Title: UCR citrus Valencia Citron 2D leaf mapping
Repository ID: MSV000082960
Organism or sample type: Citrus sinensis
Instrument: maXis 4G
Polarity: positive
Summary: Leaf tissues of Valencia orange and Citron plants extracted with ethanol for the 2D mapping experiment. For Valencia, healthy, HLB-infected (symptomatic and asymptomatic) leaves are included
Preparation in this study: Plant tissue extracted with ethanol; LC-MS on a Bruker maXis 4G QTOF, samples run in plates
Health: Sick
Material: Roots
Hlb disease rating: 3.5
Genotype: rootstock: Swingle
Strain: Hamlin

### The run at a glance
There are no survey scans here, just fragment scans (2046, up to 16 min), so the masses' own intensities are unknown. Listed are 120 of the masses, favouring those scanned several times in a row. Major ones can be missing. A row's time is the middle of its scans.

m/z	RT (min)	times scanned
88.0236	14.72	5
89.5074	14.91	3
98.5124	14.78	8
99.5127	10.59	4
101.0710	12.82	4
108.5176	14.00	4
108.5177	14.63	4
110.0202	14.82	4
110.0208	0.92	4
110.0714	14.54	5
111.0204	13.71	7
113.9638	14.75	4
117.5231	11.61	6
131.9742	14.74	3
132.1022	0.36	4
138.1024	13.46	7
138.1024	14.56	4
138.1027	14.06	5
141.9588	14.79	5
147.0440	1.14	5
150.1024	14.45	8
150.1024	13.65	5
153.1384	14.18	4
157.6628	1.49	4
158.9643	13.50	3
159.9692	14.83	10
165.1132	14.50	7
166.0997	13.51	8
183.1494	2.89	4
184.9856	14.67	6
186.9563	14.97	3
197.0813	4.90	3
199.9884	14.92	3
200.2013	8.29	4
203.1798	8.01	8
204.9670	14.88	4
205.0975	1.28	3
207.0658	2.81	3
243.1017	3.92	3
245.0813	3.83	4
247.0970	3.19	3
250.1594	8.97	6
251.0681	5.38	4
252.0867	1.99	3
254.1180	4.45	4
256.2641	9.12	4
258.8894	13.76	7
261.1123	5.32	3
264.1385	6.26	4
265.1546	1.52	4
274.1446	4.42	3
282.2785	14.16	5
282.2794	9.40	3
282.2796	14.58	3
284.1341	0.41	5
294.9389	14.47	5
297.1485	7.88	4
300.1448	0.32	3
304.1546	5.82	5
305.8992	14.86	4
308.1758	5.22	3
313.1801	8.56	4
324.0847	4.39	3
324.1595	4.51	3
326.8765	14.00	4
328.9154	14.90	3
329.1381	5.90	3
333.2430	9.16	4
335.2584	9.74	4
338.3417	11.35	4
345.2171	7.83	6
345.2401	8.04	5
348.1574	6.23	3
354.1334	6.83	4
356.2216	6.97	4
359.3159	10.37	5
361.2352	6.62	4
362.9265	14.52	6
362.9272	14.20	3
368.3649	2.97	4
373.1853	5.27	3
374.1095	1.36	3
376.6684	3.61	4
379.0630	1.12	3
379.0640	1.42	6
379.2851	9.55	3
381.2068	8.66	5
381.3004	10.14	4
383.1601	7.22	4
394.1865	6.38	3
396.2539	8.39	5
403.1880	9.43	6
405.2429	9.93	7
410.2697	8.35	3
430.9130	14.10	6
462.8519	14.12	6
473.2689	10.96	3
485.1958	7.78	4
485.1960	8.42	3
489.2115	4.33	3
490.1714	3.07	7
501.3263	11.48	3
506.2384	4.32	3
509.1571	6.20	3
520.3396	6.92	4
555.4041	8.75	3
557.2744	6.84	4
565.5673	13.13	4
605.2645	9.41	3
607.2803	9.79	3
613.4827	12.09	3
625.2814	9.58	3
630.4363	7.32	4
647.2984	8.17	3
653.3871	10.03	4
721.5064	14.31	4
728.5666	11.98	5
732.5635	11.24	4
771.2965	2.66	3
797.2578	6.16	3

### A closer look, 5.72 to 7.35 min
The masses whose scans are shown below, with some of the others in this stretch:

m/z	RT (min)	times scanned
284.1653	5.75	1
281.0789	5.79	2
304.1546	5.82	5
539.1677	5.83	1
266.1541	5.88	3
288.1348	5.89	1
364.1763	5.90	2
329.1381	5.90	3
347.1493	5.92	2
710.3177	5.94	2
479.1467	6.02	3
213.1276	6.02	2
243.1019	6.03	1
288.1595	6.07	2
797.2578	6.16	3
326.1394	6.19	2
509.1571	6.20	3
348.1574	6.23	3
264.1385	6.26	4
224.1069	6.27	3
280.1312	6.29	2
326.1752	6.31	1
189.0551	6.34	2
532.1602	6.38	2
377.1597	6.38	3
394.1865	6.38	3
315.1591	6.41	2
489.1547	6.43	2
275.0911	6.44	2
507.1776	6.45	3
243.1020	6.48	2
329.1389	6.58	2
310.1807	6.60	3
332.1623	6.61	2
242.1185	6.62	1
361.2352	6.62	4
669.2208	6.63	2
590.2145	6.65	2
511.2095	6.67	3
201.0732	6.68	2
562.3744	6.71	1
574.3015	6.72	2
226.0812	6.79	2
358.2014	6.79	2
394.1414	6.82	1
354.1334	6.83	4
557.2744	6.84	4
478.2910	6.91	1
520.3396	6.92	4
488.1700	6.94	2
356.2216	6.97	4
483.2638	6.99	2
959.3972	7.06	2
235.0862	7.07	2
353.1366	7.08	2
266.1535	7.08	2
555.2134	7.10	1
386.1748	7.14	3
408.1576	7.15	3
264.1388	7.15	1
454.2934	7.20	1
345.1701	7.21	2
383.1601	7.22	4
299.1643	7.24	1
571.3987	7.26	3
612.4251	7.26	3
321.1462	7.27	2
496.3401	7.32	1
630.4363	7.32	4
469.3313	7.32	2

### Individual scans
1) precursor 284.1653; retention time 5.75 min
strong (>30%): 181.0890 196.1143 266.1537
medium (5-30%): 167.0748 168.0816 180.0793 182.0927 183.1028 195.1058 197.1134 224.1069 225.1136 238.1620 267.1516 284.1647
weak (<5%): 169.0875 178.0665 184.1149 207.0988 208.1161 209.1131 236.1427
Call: C18H22NO2+; most likely C18H21NO2 as [M+H]+. No structure assigned.
Fragment ions: 168.0816 C12H10N+; 180.0793 C13H10N+; 224.1069 C15H14NO+; 266.1537 C18H20NO+; 284.1647 precursor

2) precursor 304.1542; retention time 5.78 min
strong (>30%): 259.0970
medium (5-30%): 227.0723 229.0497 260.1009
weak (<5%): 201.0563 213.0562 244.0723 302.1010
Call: Best ion formula, uncertain: C17H22NO4+.
Fragment ions: 227.0723 C14H11O3+; 259.0970 C15H15O4+

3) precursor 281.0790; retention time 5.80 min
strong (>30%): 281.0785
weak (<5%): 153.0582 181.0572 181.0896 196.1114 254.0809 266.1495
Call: Best ion formula, uncertain: C15H14NaO4+. This scan alone may not settle the call.

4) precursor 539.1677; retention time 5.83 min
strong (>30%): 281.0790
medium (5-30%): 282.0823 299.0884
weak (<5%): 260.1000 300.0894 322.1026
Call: The ion is C30H28NaO8+.
Fragment ions: 299.0884 C15H16NaO5+

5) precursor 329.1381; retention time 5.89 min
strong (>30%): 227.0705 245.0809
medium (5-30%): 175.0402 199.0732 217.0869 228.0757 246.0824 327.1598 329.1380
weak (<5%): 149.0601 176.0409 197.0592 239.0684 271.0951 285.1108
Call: The ion is C19H21O5+. Likely class: Coumarins and derivatives.
Fragment ions: 149.0601 C9H9O2+; 175.0402 C10H7O3+; 217.0869 C13H13O3+; 227.0705 C14H11O3+; 245.0809 C14H13O4+; 329.1380 precursor
Possible structures for C19H22O6 [M+H-H2O]+ (probability): CC(C)CC(=O)OC1C(O)c2c(ccc3ccc(=O)oc23)OC1(C)C 0.13; other 0.87

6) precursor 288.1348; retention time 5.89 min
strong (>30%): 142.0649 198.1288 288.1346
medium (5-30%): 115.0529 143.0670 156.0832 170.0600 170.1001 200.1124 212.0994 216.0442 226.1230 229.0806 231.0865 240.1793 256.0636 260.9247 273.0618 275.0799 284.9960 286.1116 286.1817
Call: The ion is C18H19NNaO+. Another ion of the same compound would help confirm this.

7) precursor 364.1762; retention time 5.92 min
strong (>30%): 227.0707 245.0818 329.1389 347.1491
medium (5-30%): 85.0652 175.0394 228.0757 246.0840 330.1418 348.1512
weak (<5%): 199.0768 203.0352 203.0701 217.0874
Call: [M+NH4]+ of C19H22O6; a weak lead is CC(C)CC(=O)OC1C(O)c2c(ccc3ccc(=O)oc23)OC1(C)C or something close to it. Likely class: Coumarins and derivatives.
Fragment ions: 85.0652 C5H9O+; 175.0394 C10H7O3+; 199.0768 C13H11O2+; 203.0352 C11H7O4+; 203.0701 C12H11O3+; 217.0874 C13H13O3+; 245.0818 C14H13O4+; 329.1389 C19H21O5+; 347.1491 C19H23O6+
Possible structures for C19H22O6 [M+NH4]+ (probability): CC(C)CC(=O)OC1C(O)c2c(ccc3ccc(=O)oc23)OC1(C)C 0.34; CC(C)CC(=O)OC1c2c(ccc3ccc(=O)oc23)OC(C)(C)C1O 0.08; CCC(C)C(=O)OC1C(O)c2c(ccc3ccc(=O)oc23)OC1(C)C 0.06; CCC(C)C(=O)OC1c2c(ccc3ccc(=O)oc23)OC(C)(C)C1O 0.03; other 0.49

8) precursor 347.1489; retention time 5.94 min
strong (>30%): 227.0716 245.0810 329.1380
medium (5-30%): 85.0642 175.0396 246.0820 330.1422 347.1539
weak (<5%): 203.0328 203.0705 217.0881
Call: Elutes with scan 7, and together they fit one molecule, C19H22O6, as [M+NH4]+ there and [M+H]+ here. So this ion is probably C19H23O6+.
Fragment ions: 85.0642 C5H9O+; 175.0396 C10H7O3+; 203.0328 C11H7O4+; 227.0716 C14H11O3+; 245.0810 C14H13O4+; 329.1380 C19H21O5+
Possible structures for C19H22O6 [M+H]+ (probability): CC(C)CC(=O)OC1C(O)c2c(ccc3ccc(=O)oc23)OC1(C)C 0.47; CCC(C)C(=O)OC1C(O)c2c(ccc3ccc(=O)oc23)OC1(C)C 0.08; CC(C)CC(=O)OC1c2c(ccc3ccc(=O)oc23)OC(C)(C)C1O 0.03; other 0.42

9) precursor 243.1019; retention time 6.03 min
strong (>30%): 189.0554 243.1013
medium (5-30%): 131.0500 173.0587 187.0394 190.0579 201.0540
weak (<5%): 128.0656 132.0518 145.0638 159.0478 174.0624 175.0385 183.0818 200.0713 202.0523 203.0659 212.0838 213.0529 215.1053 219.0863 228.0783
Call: The ion is C15H15O3+. Likely class: Coumarins and derivatives.
Fragment ions: 131.0500 C9H7O+; 145.0638 C10H9O+; 173.0587 C11H9O2+; 175.0385 C10H7O3+; 183.0818 C13H11O+; 187.0394 C11H7O3+; 189.0554 C11H9O3+; 201.0540 C12H9O3+; 213.0529 C13H9O3+; 215.1053 C14H15O2+; 243.1013 precursor

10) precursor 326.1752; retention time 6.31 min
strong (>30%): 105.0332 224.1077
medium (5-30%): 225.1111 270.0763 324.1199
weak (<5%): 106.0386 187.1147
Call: C20H24NO3+; most likely C20H23NO3 as [M+H]+. No structure assigned.
Fragment ions: 105.0332 C7H5O+; 224.1077 C15H14NO+

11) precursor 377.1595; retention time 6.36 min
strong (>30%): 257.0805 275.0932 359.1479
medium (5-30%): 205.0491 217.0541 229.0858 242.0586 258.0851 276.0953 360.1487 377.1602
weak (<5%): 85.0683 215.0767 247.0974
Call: C20H25O7+; most likely C20H24O7 as [M+H]+. No structure assigned. Likely class: Coumarins and derivatives.
Fragment ions: 205.0491 C11H9O4+; 229.0858 C14H13O3+; 247.0974 C14H15O4+; 257.0805 C15H13O4+; 275.0932 C15H15O5+; 359.1479 C20H23O6+; 377.1602 precursor

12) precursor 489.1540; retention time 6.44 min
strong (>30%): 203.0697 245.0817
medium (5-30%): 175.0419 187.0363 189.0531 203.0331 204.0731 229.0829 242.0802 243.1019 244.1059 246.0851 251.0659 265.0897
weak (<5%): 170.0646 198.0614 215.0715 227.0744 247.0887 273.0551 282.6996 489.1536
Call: The ion is C28H25O8+. Likely class: Coumarins and derivatives.
Fragment ions: 189.0531 C11H9O3+; 203.0331 C11H7O4+; 203.0697 C12H11O3+; 215.0715 C13H11O3+; 243.1019 C15H15O3+; 245.0817 C14H13O4+; 489.1536 precursor

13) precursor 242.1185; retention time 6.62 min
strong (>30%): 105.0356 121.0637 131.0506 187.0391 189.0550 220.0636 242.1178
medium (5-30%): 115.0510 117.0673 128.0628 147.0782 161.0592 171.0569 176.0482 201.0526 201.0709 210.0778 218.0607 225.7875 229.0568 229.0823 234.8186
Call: The ion is C15H16NO2+. This scan alone may not settle the call. Much of the strong signal is not assigned to this ion.

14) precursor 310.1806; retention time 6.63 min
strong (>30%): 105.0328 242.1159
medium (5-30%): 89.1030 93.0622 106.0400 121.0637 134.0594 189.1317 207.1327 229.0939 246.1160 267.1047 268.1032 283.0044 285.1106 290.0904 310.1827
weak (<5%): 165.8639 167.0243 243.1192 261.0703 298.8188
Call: The ion is C20H24NO2+. Likely class: Benzene and substituted derivatives.
Fragment ions: 105.0328 C7H5O+; 121.0637 C8H9O+; 134.0594 C8H8NO+; 242.1159 C15H16NO2+; 310.1827 precursor

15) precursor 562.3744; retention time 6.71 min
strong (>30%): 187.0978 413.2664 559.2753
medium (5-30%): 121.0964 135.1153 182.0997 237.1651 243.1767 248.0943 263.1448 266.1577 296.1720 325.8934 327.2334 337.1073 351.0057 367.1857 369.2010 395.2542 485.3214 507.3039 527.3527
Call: Best ion formula, uncertain: C32H52NO7+. Much of the strong signal is not assigned to this ion.

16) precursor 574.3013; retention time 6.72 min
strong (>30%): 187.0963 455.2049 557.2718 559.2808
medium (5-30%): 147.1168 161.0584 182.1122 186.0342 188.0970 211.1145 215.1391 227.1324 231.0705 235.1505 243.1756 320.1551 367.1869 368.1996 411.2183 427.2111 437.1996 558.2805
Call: Precursor loses NH3 to 557.2718.

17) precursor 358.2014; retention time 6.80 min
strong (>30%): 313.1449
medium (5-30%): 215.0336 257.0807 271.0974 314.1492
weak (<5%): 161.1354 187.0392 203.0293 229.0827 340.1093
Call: The ion is C21H28NO4+.
Fragment ions: 215.0336 C12H7O4+; 257.0807 C15H13O4+; 271.0974 C16H15O4+; 313.1449 C19H21O4+

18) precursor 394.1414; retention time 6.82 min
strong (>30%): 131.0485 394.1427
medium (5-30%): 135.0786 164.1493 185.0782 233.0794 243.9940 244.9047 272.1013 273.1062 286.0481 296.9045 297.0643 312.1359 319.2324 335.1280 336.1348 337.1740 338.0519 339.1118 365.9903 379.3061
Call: Not annotated.

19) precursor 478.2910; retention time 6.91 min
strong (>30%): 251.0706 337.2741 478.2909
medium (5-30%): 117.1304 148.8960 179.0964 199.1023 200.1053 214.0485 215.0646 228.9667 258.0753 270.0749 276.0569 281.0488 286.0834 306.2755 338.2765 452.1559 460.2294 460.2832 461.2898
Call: Lipid: LPE 18:2 (C23H44NO7P, [M+H]+). Double-bond position and branching are not determined.
Fragment ions: 270.0749 C8H17NO7P+; 337.2741 C21H37O3+; 460.2832 C23H43NO6P+; 478.2909 precursor

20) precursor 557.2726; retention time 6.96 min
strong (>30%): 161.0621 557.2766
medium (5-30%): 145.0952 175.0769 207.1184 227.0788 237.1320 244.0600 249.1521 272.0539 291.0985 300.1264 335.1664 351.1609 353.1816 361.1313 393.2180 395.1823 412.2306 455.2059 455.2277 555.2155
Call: Not annotated.

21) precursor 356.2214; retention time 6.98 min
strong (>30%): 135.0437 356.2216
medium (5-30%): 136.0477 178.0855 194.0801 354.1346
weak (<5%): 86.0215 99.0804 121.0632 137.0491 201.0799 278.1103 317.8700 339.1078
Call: The ion is C22H30NO3+.
Fragment ions: 135.0437 C8H7O2+; 178.0855 C10H12NO2+; 194.0801 C10H12NO3+; 356.2216 precursor

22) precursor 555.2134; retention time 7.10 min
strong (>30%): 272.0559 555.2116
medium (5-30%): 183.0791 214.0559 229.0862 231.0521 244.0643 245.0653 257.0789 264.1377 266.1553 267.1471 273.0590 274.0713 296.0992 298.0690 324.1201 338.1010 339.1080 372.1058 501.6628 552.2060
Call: Tentative formulas, best first: C32H31N2O7+ 0.25; C24H35N4O9S+ 0.10.

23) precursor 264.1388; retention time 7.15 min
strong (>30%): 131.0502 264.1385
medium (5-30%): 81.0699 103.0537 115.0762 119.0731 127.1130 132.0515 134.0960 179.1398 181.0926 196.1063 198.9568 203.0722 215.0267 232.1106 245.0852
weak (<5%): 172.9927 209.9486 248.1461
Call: C18H18NO+; most likely C18H17NO as [M+H]+. No structure assigned.
Fragment ions: 81.0699 C6H9+; 103.0537 C8H7+; 131.0502 C9H7O+; 134.0960 C9H12N+; 232.1106 C17H14N+; 264.1385 precursor
Possible structures for C18H17NO [M+H]+ (probability): N-methyl-3-phenyl-N-[(Z)-2-phenylethenyl]prop-2-enamide, CN(C=Cc1ccccc1)C(=O)C=Cc1ccccc1 0.49; other 0.51

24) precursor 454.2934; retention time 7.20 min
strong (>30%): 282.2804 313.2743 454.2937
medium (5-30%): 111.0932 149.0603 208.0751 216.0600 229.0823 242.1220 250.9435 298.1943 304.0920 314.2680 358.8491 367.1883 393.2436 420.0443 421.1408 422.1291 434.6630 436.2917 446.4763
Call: Level 3: LPE 16:0 | C21H44NO7P | [M+H]+.
Fragment ions: 149.0603 C9H9O2+; 229.0823 C7H18O6P+; 282.2804 C18H36NO+; 313.2743 C19H37O3+; 314.2680 C18H36NO3+; 367.1883 C16H32O7P+; 393.2436 C19H38O6P+; 454.2937 precursor

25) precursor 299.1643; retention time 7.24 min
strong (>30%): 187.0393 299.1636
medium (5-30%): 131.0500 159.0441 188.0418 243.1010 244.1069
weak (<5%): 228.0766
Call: The ion is C19H23O3+. May be an in-source fragment.
Fragment ions: 131.0500 C9H7O+; 159.0441 C10H7O2+; 187.0393 C11H7O3+; 243.1010 C15H15O3+; 299.1636 precursor

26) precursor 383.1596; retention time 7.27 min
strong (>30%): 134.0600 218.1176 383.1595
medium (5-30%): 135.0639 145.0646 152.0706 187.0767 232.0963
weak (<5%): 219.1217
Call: C21H23N2O5+; most likely C21H22N2O5 as [M+H]+. No structure assigned.
Fragment ions: 134.0600 C8H8NO+; 145.0646 C10H9O+; 152.0706 C8H10NO2+; 187.0767 C12H11O2+; 218.1176 C13H16NO2+; 232.0963 C13H14NO3+; 383.1595 precursor

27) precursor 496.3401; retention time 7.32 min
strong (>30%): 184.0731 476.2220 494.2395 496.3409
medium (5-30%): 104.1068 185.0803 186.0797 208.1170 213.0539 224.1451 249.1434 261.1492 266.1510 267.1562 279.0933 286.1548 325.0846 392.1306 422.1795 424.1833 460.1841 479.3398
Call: Fragments are those of a lysophosphatidylcholine. Mass fits LPC 16:0, C24H50NO7P, as [M+H]+.
Fragment ions: 104.1068 C5H14NO+; 184.0731 C5H15NO4P+; 185.0803 C9H13O4+; 224.1451 C16H18N+; 261.1492 C16H21O3+; 266.1510 C11H25NO4P+; 496.3409 precursor

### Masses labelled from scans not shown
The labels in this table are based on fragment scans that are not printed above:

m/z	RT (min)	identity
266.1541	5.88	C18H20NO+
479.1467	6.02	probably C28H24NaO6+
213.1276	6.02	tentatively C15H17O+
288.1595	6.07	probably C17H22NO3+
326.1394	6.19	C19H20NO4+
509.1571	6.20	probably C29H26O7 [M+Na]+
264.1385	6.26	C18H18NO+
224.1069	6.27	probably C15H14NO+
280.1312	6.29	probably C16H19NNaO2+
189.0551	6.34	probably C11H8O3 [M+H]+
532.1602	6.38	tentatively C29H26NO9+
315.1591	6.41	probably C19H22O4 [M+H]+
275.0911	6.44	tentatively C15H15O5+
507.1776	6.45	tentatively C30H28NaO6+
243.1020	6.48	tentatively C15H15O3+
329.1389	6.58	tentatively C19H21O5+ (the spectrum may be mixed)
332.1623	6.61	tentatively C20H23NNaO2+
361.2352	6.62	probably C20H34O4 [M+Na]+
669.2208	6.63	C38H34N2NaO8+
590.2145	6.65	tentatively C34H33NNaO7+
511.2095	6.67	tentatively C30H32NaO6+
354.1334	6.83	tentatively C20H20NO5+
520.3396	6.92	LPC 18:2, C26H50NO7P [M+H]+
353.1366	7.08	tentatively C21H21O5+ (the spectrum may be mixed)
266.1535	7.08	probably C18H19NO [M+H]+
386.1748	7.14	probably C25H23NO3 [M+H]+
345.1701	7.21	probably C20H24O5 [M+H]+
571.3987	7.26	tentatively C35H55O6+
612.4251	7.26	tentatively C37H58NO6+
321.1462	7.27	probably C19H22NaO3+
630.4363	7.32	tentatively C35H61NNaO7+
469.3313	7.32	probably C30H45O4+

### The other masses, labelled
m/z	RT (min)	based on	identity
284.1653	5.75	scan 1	probably C18H21NO2 [M+H]+
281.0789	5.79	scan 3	tentatively C15H14NaO4+
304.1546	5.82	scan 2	tentatively C17H22NO4+
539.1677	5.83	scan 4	C30H28NaO8+
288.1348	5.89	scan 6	probably C18H19NNaO+
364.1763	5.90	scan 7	tentatively CC(C)CC(=O)OC1C(O)c2c(ccc3ccc(=O)oc23)OC1(C)C or an isomer, C19H22O6 [M+NH4]+
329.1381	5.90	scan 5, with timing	probably [M+H-H2O]+ of the molecule that gives 364.1763 (C19H22O6)
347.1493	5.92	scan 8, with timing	probably [M+H]+ of the molecule that gives 364.1763 (C19H22O6)
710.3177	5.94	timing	probably [2M+NH4]+ of the molecule that gives 364.1763 (C19H22O6)
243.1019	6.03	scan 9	C15H15O3+
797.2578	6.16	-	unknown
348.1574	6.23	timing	probably [M+Na]+ of the molecule that gives 326.1752 (C20H23NO3)
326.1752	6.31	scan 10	probably C20H23NO3 [M+H]+
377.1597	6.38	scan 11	probably C20H24O7 [M+H]+
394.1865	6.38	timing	probably [M+NH4]+ of the molecule that gives 377.1597 (C20H24O7)
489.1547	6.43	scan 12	C28H25O8+
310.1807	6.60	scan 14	C20H24NO2+
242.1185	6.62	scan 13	probably C15H16NO2+ (the spectrum may be mixed)
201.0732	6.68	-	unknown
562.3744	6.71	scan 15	tentatively C32H52NO7+ (the spectrum may be mixed)
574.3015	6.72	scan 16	unknown
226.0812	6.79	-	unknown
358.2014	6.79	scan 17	C21H28NO4+
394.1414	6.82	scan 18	unknown
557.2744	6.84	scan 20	unknown
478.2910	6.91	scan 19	LPE 18:2, C23H44NO7P [M+H]+
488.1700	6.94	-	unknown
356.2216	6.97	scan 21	C22H30NO3+
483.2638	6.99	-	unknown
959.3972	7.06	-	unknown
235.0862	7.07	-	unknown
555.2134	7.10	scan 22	unknown
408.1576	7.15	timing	probably [M+Na]+ of the molecule that gives 386.1748 (C25H23NO3)
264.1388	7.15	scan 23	probably C18H17NO [M+H]+
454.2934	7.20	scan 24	LPE 16:0, C21H44NO7P [M+H]+
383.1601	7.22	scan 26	probably C21H22N2O5 [M+H]+
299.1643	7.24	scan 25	C19H23O3+
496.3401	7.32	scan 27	LPC 16:0, C24H50NO7P [M+H]+

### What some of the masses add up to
- At 5.90 min, 4 masses probably come from one molecule, tentatively CC(C)CC(=O)OC1C(O)c2c(ccc3ccc(=O)oc23)OC1(C)C or an isomer (C19H22O6): 364.1763 [M+NH4]+, 347.1493 [M+H]+, 329.1381 [M+H-H2O]+ and 710.3177 [2M+NH4]+.
- At 6.31 min, 2 masses probably come from one molecule, C20H23NO3: 326.1752 [M+H]+ and 348.1574 [M+Na]+.
- At 6.38 min, 2 masses probably come from one molecule, C20H24O7: 377.1597 [M+H]+ and 394.1865 [M+NH4]+.
- At 7.14 min, 2 masses probably come from one molecule, C25H23NO3: 386.1748 [M+H]+ and 408.1576 [M+Na]+.